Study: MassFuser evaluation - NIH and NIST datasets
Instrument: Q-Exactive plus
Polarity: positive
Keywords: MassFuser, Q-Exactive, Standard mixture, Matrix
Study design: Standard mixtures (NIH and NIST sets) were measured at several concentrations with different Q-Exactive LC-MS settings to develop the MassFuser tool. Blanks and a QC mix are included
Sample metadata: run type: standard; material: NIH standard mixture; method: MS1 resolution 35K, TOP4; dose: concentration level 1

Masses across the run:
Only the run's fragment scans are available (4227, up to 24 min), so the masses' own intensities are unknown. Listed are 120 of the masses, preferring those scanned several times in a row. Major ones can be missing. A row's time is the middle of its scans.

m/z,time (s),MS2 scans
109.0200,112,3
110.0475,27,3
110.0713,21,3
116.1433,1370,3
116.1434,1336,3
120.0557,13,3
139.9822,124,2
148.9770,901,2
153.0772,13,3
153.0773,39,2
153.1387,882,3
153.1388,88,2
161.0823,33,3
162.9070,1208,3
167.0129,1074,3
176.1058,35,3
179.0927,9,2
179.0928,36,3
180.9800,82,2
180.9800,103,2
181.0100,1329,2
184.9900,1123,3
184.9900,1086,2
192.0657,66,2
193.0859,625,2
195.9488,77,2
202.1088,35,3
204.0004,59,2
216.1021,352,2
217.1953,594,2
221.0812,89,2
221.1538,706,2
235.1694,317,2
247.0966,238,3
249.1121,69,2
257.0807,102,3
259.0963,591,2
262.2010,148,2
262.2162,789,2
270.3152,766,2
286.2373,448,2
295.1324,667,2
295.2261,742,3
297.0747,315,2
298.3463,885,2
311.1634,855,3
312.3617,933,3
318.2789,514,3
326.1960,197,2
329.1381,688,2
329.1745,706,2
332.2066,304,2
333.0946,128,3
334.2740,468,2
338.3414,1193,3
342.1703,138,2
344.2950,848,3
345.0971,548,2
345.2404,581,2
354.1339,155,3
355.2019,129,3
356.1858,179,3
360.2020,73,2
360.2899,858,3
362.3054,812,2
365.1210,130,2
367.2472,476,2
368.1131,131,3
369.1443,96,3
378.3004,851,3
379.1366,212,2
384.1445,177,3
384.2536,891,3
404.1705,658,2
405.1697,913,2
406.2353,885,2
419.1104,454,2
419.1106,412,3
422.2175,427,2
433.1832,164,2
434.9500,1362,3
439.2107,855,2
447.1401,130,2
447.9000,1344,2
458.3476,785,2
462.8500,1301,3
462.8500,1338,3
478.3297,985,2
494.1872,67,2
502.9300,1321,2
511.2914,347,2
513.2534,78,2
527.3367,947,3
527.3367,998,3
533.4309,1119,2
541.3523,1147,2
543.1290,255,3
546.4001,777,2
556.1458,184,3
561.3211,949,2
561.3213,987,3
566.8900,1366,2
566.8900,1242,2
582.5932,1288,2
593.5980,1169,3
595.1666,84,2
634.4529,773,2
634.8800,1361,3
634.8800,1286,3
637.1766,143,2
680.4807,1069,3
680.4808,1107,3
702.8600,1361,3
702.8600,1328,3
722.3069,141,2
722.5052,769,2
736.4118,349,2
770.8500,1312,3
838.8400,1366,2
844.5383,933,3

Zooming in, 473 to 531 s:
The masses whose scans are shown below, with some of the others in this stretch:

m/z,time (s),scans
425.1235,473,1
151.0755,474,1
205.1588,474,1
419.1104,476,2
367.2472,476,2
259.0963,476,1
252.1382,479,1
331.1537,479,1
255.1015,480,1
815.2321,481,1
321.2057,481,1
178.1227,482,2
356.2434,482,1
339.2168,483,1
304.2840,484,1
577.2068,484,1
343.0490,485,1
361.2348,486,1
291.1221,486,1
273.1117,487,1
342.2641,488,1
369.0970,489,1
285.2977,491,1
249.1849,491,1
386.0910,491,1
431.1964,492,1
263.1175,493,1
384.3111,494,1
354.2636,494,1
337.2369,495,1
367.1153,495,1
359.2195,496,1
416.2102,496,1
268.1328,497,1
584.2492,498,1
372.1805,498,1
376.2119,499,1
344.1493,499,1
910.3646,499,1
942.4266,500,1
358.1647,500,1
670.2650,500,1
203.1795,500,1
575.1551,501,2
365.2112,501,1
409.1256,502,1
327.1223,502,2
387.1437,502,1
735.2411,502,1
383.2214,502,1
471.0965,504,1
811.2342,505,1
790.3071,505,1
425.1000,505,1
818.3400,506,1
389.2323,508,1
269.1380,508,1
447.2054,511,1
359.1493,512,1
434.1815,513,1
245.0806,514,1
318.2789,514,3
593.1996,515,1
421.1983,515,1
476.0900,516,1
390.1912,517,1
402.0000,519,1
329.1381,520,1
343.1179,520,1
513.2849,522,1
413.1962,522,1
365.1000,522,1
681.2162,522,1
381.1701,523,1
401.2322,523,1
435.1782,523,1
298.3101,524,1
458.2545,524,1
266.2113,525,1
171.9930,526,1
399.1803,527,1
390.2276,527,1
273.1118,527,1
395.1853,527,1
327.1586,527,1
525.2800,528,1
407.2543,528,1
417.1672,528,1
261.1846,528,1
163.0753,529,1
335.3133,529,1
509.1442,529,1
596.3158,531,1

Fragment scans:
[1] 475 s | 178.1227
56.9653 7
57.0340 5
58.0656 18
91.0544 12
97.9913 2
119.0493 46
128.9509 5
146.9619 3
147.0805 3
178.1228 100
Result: Ion formula C11H16NO+; adduct and structure open.
Structure candidates for C11H16NO [M]+, most likely first:
34% (3-formylphenyl)methyl-trimethylazanium, C[N+](C)(C)Cc1cccc(C=O)c1
27% (2-formylphenyl)methyl-trimethylazanium, C[N+](C)(C)Cc1ccccc1C=O
16% trimethyl(phenacyl)azanium, C[N+](C)(C)CC(=O)c1ccccc1
4% (4-formylphenyl)methyl-trimethylazanium, C[N+](C)(C)Cc1ccc(C=O)cc1
19% other
Peak assignments:
178.1228 C11H16NO+ precursor
147.0805 C10H11O+ (CH5N lost)
119.0493 C8H7O+ (C3H9N lost)
91.0544 C7H7+ (C4H9NO lost)
58.0656 C3H8N+
57.0340 C3H5O+

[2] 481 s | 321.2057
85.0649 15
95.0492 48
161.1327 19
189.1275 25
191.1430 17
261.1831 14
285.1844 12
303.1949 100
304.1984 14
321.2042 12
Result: Ion formula C19H29O4+; adduct and structure open.
Peak assignments:
321.2042 C19H29O4+ precursor
303.1949 C19H27O3+ (H2O lost)
285.1844 C19H25O2+ (2 H2O lost)
191.1430 C13H19O+
189.1275 C13H17O+
161.1327 C12H17+
95.0492 C6H7O+
85.0649 C5H9O+

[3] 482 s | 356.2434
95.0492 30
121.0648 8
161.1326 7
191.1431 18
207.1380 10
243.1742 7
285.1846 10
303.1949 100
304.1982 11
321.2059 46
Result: Ion formula C19H34NO5+; adduct and structure open.
Peak assignments:
321.2059 C19H29O4+ (H2O + NH3 lost)
303.1949 C19H27O3+ (2 H2O + NH3 lost)
285.1846 C19H25O2+
243.1742 C17H23O+
207.1380 C13H19O2+
191.1431 C13H19O+
161.1326 C12H17+
121.0648 C8H9O+
95.0492 C6H7O+

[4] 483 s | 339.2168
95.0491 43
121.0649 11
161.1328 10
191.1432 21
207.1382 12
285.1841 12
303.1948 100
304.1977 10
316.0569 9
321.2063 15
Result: Ion formula C19H31O5+; adduct and structure open.
Peak assignments:
321.2063 C19H29O4+ (H2O lost)
303.1948 C19H27O3+ (2 H2O lost)
285.1841 C19H25O2+ (3 H2O lost)
207.1382 C13H19O2+
191.1432 C13H19O+
161.1328 C12H17+
121.0649 C8H9O+
95.0491 C6H7O+

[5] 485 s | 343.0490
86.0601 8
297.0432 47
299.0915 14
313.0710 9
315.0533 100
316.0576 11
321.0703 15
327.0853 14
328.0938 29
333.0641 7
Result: Losses from the precursor: CO to 315.0533, CH2O2 to 297.0432. Low-mass fragments fit 86.0601 C4H8NO+. Candidate ion formulas, none certain: C17H12ClN2O4+, score 0.13.

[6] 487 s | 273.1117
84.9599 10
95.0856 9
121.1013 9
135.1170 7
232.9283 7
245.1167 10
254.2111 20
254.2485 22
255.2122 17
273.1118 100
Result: Best ion formula, uncertain: C16H17O4+.

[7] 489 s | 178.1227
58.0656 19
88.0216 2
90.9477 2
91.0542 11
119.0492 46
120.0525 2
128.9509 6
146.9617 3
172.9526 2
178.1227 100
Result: Ion formula C11H16NO+; adduct and structure open.
Structure candidates for C11H16NO [M]+, most likely first:
34% (3-formylphenyl)methyl-trimethylazanium, C[N+](C)(C)Cc1cccc(C=O)c1
27% (2-formylphenyl)methyl-trimethylazanium, C[N+](C)(C)Cc1ccccc1C=O
16% trimethyl(phenacyl)azanium, C[N+](C)(C)CC(=O)c1ccccc1
4% (4-formylphenyl)methyl-trimethylazanium, C[N+](C)(C)Cc1ccc(C=O)cc1
19% other
Peak assignments:
178.1227 C11H16NO+ precursor
119.0492 C8H7O+ (C3H9N lost)
91.0542 C7H7+ (C4H9NO lost)
58.0656 C3H8N+

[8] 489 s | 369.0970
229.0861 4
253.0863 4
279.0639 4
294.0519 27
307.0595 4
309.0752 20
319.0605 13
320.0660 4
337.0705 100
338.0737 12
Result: C20H17O7+; most likely C20H16O7 as [M+H]+. No structure assigned.
Structure candidates for C20H16O7 [M+H]+, most likely first:
19% COC(=O)c1cc(C)cc(OC)c1C1=C(O)C(=O)c2c(O)cccc2C1=O (in silico)
5% CCc1cc(O)c(C2=C(O)C(=O)c3c(O)cccc3C2=O)c(C(=O)OC)c1
76% other
Peak assignments:
337.0705 C19H13O6+ (CH4O lost)
319.0605 C19H11O5+
309.0752 C18H13O5+ (C2H4O2 lost)
294.0519 C17H10O5+•
253.0863 C16H13O3+

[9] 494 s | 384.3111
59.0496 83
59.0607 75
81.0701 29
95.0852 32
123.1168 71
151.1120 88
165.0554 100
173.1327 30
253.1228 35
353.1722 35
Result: Best ion formula, uncertain: C22H42NO4+.
Peak assignments:
173.1327 C13H17+
165.0554 C9H9O3+
151.1120 C10H15O+
123.1168 C9H15+
95.0852 C7H11+
81.0701 C6H9+
59.0496 C3H7O+

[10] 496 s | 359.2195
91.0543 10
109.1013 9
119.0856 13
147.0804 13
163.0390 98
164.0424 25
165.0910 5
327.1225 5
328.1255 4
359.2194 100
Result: C20H32NaO4+; most likely C20H32O4 as [M+Na]+. No structure assigned.
Peak assignments:
359.2194 C20H32NaO4+ precursor
165.0910 C10H13O2+
163.0390 C9H7O3+
147.0804 C10H11O+
119.0856 C9H11+
109.1013 C8H13+
91.0543 C7H7+

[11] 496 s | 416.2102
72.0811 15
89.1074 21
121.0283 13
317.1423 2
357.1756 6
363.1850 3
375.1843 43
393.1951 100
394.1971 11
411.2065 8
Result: Low-mass fragments fit 89.1074 C4H13N2+, 72.0811 C4H10N+.

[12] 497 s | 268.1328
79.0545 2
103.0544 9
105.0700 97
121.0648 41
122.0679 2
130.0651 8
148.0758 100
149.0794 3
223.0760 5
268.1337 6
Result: C17H18NO2+; most likely C17H17NO2 as [M+H]+. No structure assigned.
Peak assignments:
268.1337 C17H18NO2+ precursor
223.0760 C15H11O2+ (C2H7N lost)
148.0758 C9H10NO+
130.0651 C9H8N+
121.0648 C8H9O+
105.0700 C8H9+
103.0544 C8H7+

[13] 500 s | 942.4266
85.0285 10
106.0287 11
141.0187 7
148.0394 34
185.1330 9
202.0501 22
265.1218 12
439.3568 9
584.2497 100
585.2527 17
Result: Low-mass fragments fit 141.0187 C6H5O4+, 85.0285 C4H5O2+.

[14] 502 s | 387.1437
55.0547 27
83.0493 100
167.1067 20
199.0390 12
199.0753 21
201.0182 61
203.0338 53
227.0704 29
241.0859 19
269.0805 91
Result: [M+H]+ of C21H22O7: CC=C(C)C(=O)OC(COc1c2occc2cc2ccc(=O)oc12)C(C)(C)O, or an isomer much like it.
Structure candidates for C21H22O7 [M+H]+, most likely first:
27% CC=C(C)C(=O)OC(COc1c2occc2cc2ccc(=O)oc12)C(C)(C)O
16% Heraclenol 2'-O-senecioate, CC(C)=CC(=O)OC(COc1c2occc2cc2ccc(=O)oc12)C(C)(C)O
6% CC=C(C)C(=O)OC(C)(C)C(O)COc1c2occc2cc2ccc(=O)oc12
51% other
Peak assignments:
269.0805 C16H13O4+
241.0859 C15H13O3+
227.0704 C14H11O3+
203.0338 C11H7O4+
199.0753 C13H11O2+
199.0390 C12H7O3+
167.1067 C10H15O2+
83.0493 C5H7O+
55.0547 C4H7+

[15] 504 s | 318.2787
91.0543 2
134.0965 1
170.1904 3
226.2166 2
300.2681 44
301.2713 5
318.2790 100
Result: Level 3: C21H35NO | [M+H]+ | Preussin or isomer | CCCCCCCCCC1CC(O)C(Cc2ccccc2)N1C.
Peak assignments:
318.2790 C21H36NO+ precursor
300.2681 C21H34N+ (H2O lost)
226.2166 C14H28NO+ (C7H8 lost)
170.1904 C11H24N+
134.0965 C9H12N+
91.0543 C7H7+

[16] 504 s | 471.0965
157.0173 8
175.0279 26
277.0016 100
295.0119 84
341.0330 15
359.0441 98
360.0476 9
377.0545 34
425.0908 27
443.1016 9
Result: Losses from the precursor: CH2O2 to 425.0908. Candidate ion formulas, none certain: C21H19N4O7S+, score 0.09.

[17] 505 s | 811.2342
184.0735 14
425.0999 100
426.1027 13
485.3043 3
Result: Comes out with scan 14, and the two masses fit one molecule, C21H22O7, as [M+H]+ there and [2M+K]+ here. So this ion is probably C42H44KO14+.
Peak assignments:
425.0999 C21H22KO7+

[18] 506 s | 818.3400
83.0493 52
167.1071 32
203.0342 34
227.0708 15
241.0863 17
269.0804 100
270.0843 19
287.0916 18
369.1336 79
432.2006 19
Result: C44H52NO14+; most likely C22H24O7 as [2M+NH4]+. No structure assigned. Likely class: Coumarins and derivatives. This ion alone may not settle the call.
Peak assignments:
432.2006 C23H30NO7+
369.1336 C21H21O6+
287.0916 C16H15O5+
269.0804 C16H13O4+
241.0863 C15H13O3+
227.0708 C14H11O3+
203.0342 C11H7O4+
167.1071 C10H15O2+
83.0493 C5H7O+

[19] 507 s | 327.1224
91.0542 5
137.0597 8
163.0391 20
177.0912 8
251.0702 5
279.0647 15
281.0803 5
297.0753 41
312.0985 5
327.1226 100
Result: Ion formula C19H19O5+; adduct and structure open.
Peak assignments:
327.1226 C19H19O5+ precursor
312.0985 C18H16O5+•
297.0753 C17H13O5+ (C2H6 lost)
281.0803 C17H13O4+ (C2H6O lost)
279.0647 C17H11O4+
251.0702 C16H11O3+ (C3H8O2 lost)
177.0912 C11H13O2+
163.0391 C9H7O3+
137.0597 C8H9O2+
91.0542 C7H7+

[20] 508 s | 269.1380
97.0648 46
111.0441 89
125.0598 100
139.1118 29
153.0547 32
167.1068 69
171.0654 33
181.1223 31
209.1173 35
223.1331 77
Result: Ion formula C14H21O5+; adduct and structure open.
Peak assignments:
223.1331 C13H19O3+ (CH2O2 lost)
209.1173 C12H17O3+ (C2H4O2 lost)
181.1223 C11H17O2+ (C3H4O3 lost)
171.0654 C8H11O4+ (C6H10O lost)
167.1068 C10H15O2+
153.0547 C8H9O3+
139.1118 C9H15O+
125.0598 C7H9O2+
111.0441 C6H7O2+
97.0648 C6H9O+

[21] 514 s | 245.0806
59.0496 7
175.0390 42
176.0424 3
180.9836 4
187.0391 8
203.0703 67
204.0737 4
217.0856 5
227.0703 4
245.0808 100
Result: Tentatively Khellactone, CC1(C)Oc2ccc3ccc(=O)oc3c2C(O)C1O (C14H14O5, [M+H-H2O]+).
Structure candidates for C14H14O5 [M+H-H2O]+, most likely first:
61% Khellactone, CC1(C)Oc2ccc3ccc(=O)oc3c2C(O)C1O
5% CC1(C)Oc2c(ccc3ccc(=O)oc23)C(O)C1O
4% CC1(C)Oc2ccc3c(=O)ccoc3c2C(O)C1O
30% other
Peak assignments:
245.0808 C14H13O4+ precursor
227.0703 C14H11O3+ (H2O lost)
217.0856 C13H13O3+ (CO lost)
203.0703 C12H11O3+ (C2H2O lost)
187.0391 C11H7O3+ (C3H6O lost)
175.0390 C10H7O3+ (C4H6O lost)
59.0496 C3H7O+

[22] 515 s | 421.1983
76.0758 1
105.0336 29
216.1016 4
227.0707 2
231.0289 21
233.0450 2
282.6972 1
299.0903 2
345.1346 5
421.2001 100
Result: C24H30NaO5+; most likely C24H30O5 as [M+Na]+. No structure assigned. This ion alone may not settle the call.
Peak assignments:
421.2001 C24H30NaO5+ precursor
233.0450 C12H9O5+
231.0289 C12H7O5+
227.0707 C14H11O3+
105.0336 C7H5O+

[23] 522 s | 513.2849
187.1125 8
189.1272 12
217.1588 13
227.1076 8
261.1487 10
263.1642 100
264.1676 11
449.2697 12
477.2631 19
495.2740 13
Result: C30H41O7+; most likely C30H40O7 as [M+H]+. No structure assigned.
Peak assignments:
495.2740 C30H39O6+ (H2O lost)
477.2631 C30H37O5+ (2 H2O lost)
449.2697 C29H37O4+ (CH2O2 + H2O lost)
263.1642 C16H23O3+
261.1487 C16H21O3+
227.1076 C15H15O2+
217.1588 C15H21O+
189.1272 C13H17O+
187.1125 C13H15O+

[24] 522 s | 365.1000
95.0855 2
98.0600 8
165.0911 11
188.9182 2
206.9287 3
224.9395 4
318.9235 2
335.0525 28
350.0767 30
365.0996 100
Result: C19H18NaO6+; most likely C19H18O6 as [M+Na]+. No structure assigned. A better scan would help confirm this.
Structure candidates for C19H18O6 [M+Na]+, most likely first:
35% zapotin, COc1cccc(OC)c1-c1cc(=O)c2c(OC)c(OC)ccc2o1
3% Scutellarein tetramethyl ether, COc1ccc(-c2cc(=O)c3c(OC)c(OC)c(OC)cc3o2)cc1
3% 6-Demethoxytangeretin, COc1ccc(-c2cc(=O)c3c(OC)cc(OC)c(OC)c3o2)cc1
3% COc1ccc(-c2coc3c(OC)c(OC)cc(OC)c3c2=O)cc1
56% other
Peak assignments:
365.0996 C19H18NaO6+ precursor
350.0767 C18H15NaO6+•
335.0525 C17H12NaO6+ (C2H6 lost)
165.0911 C10H13O2+
95.0855 C7H11+

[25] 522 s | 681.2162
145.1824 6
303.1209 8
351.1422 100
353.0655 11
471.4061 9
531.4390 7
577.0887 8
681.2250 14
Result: C33H38NaO14+; most likely C33H38O14 as [M+Na]+. No structure assigned. Likely class: Benzene and substituted derivatives. This ion alone may not settle the call.
Peak assignments:
353.0655 C19H13O7+
351.1422 C16H24NaO7+
303.1209 C15H20NaO5+

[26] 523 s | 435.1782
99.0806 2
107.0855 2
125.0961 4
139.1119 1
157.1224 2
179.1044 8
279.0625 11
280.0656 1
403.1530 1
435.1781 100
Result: Losses from the precursor: CH4O to 403.1530. Low-mass fragments fit 157.1224 C9H17O2+, 139.1119 C9H15O+, 125.0961 C8H13O+, 107.0855 C8H11+, 99.0806 C6H11O+. Candidate ion formulas, none certain: C24H28NaO6+, score 0.48.

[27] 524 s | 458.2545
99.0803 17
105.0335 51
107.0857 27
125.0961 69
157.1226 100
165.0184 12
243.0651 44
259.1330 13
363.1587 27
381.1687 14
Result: Candidate ion formulas, none certain: C26H36NO6+, score 0.78. Under C26H36NO6+: peaks explained: 381.1687 C23H25O5+, 363.1587 C23H23O4+, 259.1330 C16H19O3+, 243.0651 C14H11O4+, 165.0184 C8H5O4+, 157.1226 C9H17O2+, 125.0961 C8H13O+, 107.0857 C8H11+, 105.0335 C7H5O+, 99.0803 C6H11O+.

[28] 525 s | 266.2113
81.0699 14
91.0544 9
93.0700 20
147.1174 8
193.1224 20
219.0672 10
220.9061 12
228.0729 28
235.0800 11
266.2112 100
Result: C16H28NO2+; most likely C16H27NO2 as [M+H]+. No structure assigned.
Peak assignments:
266.2112 C16H28NO2+ precursor
193.1224 C12H17O2+ (C4H11N lost)
147.1174 C11H15+
93.0700 C7H9+
91.0544 C7H7+
81.0699 C6H9+

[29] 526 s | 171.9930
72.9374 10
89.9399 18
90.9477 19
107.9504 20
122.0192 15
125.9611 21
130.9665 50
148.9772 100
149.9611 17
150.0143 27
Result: Reads as inorganic or metal-containing ion.

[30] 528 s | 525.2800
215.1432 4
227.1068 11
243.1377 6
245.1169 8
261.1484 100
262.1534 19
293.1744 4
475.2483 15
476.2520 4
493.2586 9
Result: Candidate ion formulas, none certain: C26H41N2O9+, score 0.29.

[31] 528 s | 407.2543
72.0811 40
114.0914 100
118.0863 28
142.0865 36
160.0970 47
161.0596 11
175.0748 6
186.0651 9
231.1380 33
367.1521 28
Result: Tentatively Purpuride D, CC(=O)NC(C(=O)OC1CCC(C)(C)C2C=CC3=C(COC3=O)C12C)C(C)C (C22H31NO5, [M+NH4]+).
Structure candidates for C22H31NO5 [M+NH4]+, most likely first:
54% Purpuride D, CC(=O)NC(C(=O)OC1CCC(C)(C)C2C=CC3=C(COC3=O)C12C)C(C)C
46% other
Peak assignments:
231.1380 C15H19O2+
175.0748 C11H11O2+
161.0596 C10H9O2+
160.0970 C7H14NO3+
142.0865 C7H12NO2+
118.0863 C5H12NO2+
114.0914 C6H12NO+
72.0811 C4H10N+

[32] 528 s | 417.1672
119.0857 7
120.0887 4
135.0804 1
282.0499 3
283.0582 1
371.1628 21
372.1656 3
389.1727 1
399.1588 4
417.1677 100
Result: C24H26NaO5+; most likely C24H26O5 as [M+Na]+. No structure assigned. This ion alone may not settle the call.
Peak assignments:
417.1677 C24H26NaO5+ precursor
389.1727 C23H26NaO4+ (CO lost)
371.1628 C23H24NaO3+ (CH2O2 lost)
283.0582 C14H12NaO5+
282.0499 C14H11NaO5+•
135.0804 C9H11O+
119.0857 C9H11+

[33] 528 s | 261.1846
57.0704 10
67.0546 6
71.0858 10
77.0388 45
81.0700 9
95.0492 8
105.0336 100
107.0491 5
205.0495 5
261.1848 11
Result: Tentatively 1-phenylundecane-1,3-dione, CCCCCCCCC(=O)CC(=O)c1ccccc1 (C17H24O2, [M+H]+).
Structure candidates for C17H24O2 [M+H]+, most likely first:
50% 1-phenylundecane-1,3-dione, CCCCCCCCC(=O)CC(=O)c1ccccc1
3% 9-methyl-1-phenyldecane-1,3-dione, CC(C)CCCCCC(=O)CC(=O)c1ccccc1
47% other
Peak assignments:
261.1848 C17H25O2+ precursor
107.0491 C7H7O+
105.0336 C7H5O+
95.0492 C6H7O+
81.0700 C6H9+
77.0388 C6H5+
71.0858 C5H11+
67.0546 C5H7+
57.0704 C4H9+

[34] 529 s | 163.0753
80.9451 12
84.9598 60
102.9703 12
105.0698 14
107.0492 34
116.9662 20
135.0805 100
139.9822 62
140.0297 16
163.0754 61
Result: Ion formula C10H11O2+; adduct and structure open.

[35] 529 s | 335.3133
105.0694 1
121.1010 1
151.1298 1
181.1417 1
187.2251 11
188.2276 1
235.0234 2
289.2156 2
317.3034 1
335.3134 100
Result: Low-mass fragments fit 121.1010 C9H13+, 105.0694 C8H9+.

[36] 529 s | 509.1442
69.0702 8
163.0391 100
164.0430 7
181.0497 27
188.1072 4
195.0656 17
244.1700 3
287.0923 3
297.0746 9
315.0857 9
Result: C27H25O10+; most likely C27H24O10 as [M+H]+. No structure assigned.
Peak assignments:
315.0857 C17H15O6+
195.0656 C10H11O4+
181.0497 C9H9O4+
163.0391 C9H7O3+
69.0702 C5H9+

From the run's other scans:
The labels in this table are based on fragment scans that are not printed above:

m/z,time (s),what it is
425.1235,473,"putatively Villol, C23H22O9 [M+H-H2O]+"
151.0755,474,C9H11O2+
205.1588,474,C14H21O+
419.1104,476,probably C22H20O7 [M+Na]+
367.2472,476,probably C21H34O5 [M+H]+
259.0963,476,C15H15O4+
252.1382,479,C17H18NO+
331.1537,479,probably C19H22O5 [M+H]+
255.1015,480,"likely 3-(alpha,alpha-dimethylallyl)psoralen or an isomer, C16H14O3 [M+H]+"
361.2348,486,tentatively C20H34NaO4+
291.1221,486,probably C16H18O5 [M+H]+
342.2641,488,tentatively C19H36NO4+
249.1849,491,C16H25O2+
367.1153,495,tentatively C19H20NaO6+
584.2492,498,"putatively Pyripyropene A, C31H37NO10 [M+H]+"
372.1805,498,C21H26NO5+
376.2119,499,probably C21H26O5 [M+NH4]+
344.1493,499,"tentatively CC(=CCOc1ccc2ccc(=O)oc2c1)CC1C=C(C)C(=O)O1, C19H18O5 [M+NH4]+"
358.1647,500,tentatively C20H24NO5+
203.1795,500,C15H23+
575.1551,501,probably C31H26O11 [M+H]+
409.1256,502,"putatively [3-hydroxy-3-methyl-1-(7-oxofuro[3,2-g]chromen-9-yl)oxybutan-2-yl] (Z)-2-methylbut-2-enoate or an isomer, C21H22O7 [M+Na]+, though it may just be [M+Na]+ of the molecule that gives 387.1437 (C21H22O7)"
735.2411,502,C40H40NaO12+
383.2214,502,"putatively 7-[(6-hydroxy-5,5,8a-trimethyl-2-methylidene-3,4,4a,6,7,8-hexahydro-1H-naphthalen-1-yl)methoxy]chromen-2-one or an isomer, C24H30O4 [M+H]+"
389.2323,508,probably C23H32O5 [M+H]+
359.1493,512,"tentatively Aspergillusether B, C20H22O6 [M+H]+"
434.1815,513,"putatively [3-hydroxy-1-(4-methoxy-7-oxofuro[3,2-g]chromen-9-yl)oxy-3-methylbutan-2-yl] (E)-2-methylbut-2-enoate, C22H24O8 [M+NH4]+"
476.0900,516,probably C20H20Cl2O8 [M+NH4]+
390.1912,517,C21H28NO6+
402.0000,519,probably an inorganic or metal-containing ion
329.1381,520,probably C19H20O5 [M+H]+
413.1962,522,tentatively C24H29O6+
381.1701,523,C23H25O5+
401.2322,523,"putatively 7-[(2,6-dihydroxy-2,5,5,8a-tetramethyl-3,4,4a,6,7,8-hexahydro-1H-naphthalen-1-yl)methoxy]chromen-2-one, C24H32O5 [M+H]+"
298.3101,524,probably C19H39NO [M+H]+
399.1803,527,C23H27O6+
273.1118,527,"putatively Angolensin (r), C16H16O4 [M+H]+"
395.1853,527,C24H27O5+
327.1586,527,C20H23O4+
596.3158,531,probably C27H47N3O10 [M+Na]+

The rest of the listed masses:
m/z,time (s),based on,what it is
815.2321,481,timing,probably [2M+Na]+ of the molecule that gives 419.1104 (C22H20O7)
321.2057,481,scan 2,C19H29O4+
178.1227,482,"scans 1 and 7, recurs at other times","C11H16NO+ (perhaps background, or a peak's tail)"
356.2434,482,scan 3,C19H34NO5+
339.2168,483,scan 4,C19H31O5+
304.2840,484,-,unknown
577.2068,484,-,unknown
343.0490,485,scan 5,unknown
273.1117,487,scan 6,tentatively C16H17O4+
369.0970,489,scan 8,probably C20H16O7 [M+H]+
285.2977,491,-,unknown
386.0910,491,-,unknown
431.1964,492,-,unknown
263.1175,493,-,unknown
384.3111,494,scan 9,tentatively C22H42NO4+
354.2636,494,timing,probably [M+NH4]+ of the molecule that gives 359.2195 (C20H32O4)
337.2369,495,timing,probably [M+H]+ of the molecule that gives 359.2195 (C20H32O4)
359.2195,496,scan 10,probably C20H32O4 [M+Na]+
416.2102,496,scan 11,unknown
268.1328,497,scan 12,probably C17H17NO2 [M+H]+
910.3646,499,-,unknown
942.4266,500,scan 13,unknown
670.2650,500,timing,probably [2M+NH4]+ of the molecule that gives 344.1493 (tentatively CC(=CCOc1ccc2ccc(=O)oc2c1)CC1C=C(C)C(=O)O1)
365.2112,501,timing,probably [M+H-H2O]+ of the molecule that gives 383.2214 (C24H30O4)
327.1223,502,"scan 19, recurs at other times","C19H19O5+ (perhaps background, or a peak's tail)"
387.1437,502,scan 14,"CC=C(C)C(=O)OC(COc1c2occc2cc2ccc(=O)oc12)C(C)(C)O or an isomer, C21H22O7 [M+H]+"
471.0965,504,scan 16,unknown
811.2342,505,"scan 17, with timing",probably [2M+K]+ of the molecule that gives 387.1437 (C21H22O7)
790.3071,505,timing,probably [2M+NH4]+ of the molecule that gives 387.1437 (C21H22O7)
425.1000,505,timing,probably [M+K]+ of the molecule that gives 387.1437 (C21H22O7)
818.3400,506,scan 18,probably C22H24O7 [2M+NH4]+
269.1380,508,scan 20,C14H21O5+
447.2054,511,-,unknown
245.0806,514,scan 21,"tentatively Khellactone, C14H14O5 [M+H-H2O]+"
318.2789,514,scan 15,"tentatively Preussin or an isomer, C21H35NO [M+H]+"
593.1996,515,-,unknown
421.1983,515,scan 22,probably C24H30O5 [M+Na]+
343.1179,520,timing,probably [M+H]+ of the molecule that gives 365.1000 (C19H18O6)
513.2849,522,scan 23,probably C30H40O7 [M+H]+
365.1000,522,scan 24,probably C19H18O6 [M+Na]+
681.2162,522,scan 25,probably C33H38O14 [M+Na]+
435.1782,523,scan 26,unknown
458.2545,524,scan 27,unknown
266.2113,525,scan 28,probably C16H27NO2 [M+H]+
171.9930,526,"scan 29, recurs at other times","probably an inorganic or metal-containing ion (perhaps background, or a peak's tail)"
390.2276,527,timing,probably [M+H]+ of the molecule that gives 407.2543 (tentatively Purpuride D)
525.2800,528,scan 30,unknown
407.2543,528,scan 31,"tentatively Purpuride D, C22H31NO5 [M+NH4]+"
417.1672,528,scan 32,probably C24H26O5 [M+Na]+
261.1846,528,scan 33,"tentatively 1-phenylundecane-1,3-dione, C17H24O2 [M+H]+"
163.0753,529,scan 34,probably C10H11O2+
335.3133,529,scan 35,unknown
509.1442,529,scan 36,probably C27H24O10 [M+H]+

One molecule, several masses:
- At 476 s, 2 masses probably come from one molecule, C22H20O7: 419.1104 [M+Na]+ and 815.2321 [2M+Na]+.
- At 496 s, 3 masses probably come from one molecule, C20H32O4: 359.2195 [M+Na]+, 337.2369 [M+H]+ and 354.2636 [M+NH4]+.
- At 499 s, 2 masses probably come from one molecule, tentatively CC(=CCOc1ccc2ccc(=O)oc2c1)CC1C=C(C)C(=O)O1 (C19H18O5): 344.1493 [M+NH4]+ and 670.2650 [2M+NH4]+.
- At 502 s, 4 masses probably come from one molecule, CC=C(C)C(=O)OC(COc1c2occc2cc2ccc(=O)oc12)C(C)(C)O or an isomer (C21H22O7): 387.1437 [M+H]+, 425.1000 [M+K]+, 790.3071 [2M+NH4]+ and 811.2342 [2M+K]+.
- At 502 s, 2 masses probably come from one molecule, putatively 7-[(6-hydroxy-5,5,8a-trimethyl-2-methylidene-3,4,4a,6,7,8-hexahydro-1H-naphthalen-1-yl)methoxy]chromen-2-one or an isomer (C24H30O4): 383.2214 [M+H]+ and 365.2112 [M+H-H2O]+.
- At 522 s, 2 masses probably come from one molecule, C19H18O6: 365.1000 [M+Na]+ and 343.1179 [M+H]+.
- At 528 s, 2 masses probably come from one molecule, tentatively Purpuride D (C22H31NO5): 407.2543 [M+NH4]+ and 390.2276 [M+H]+.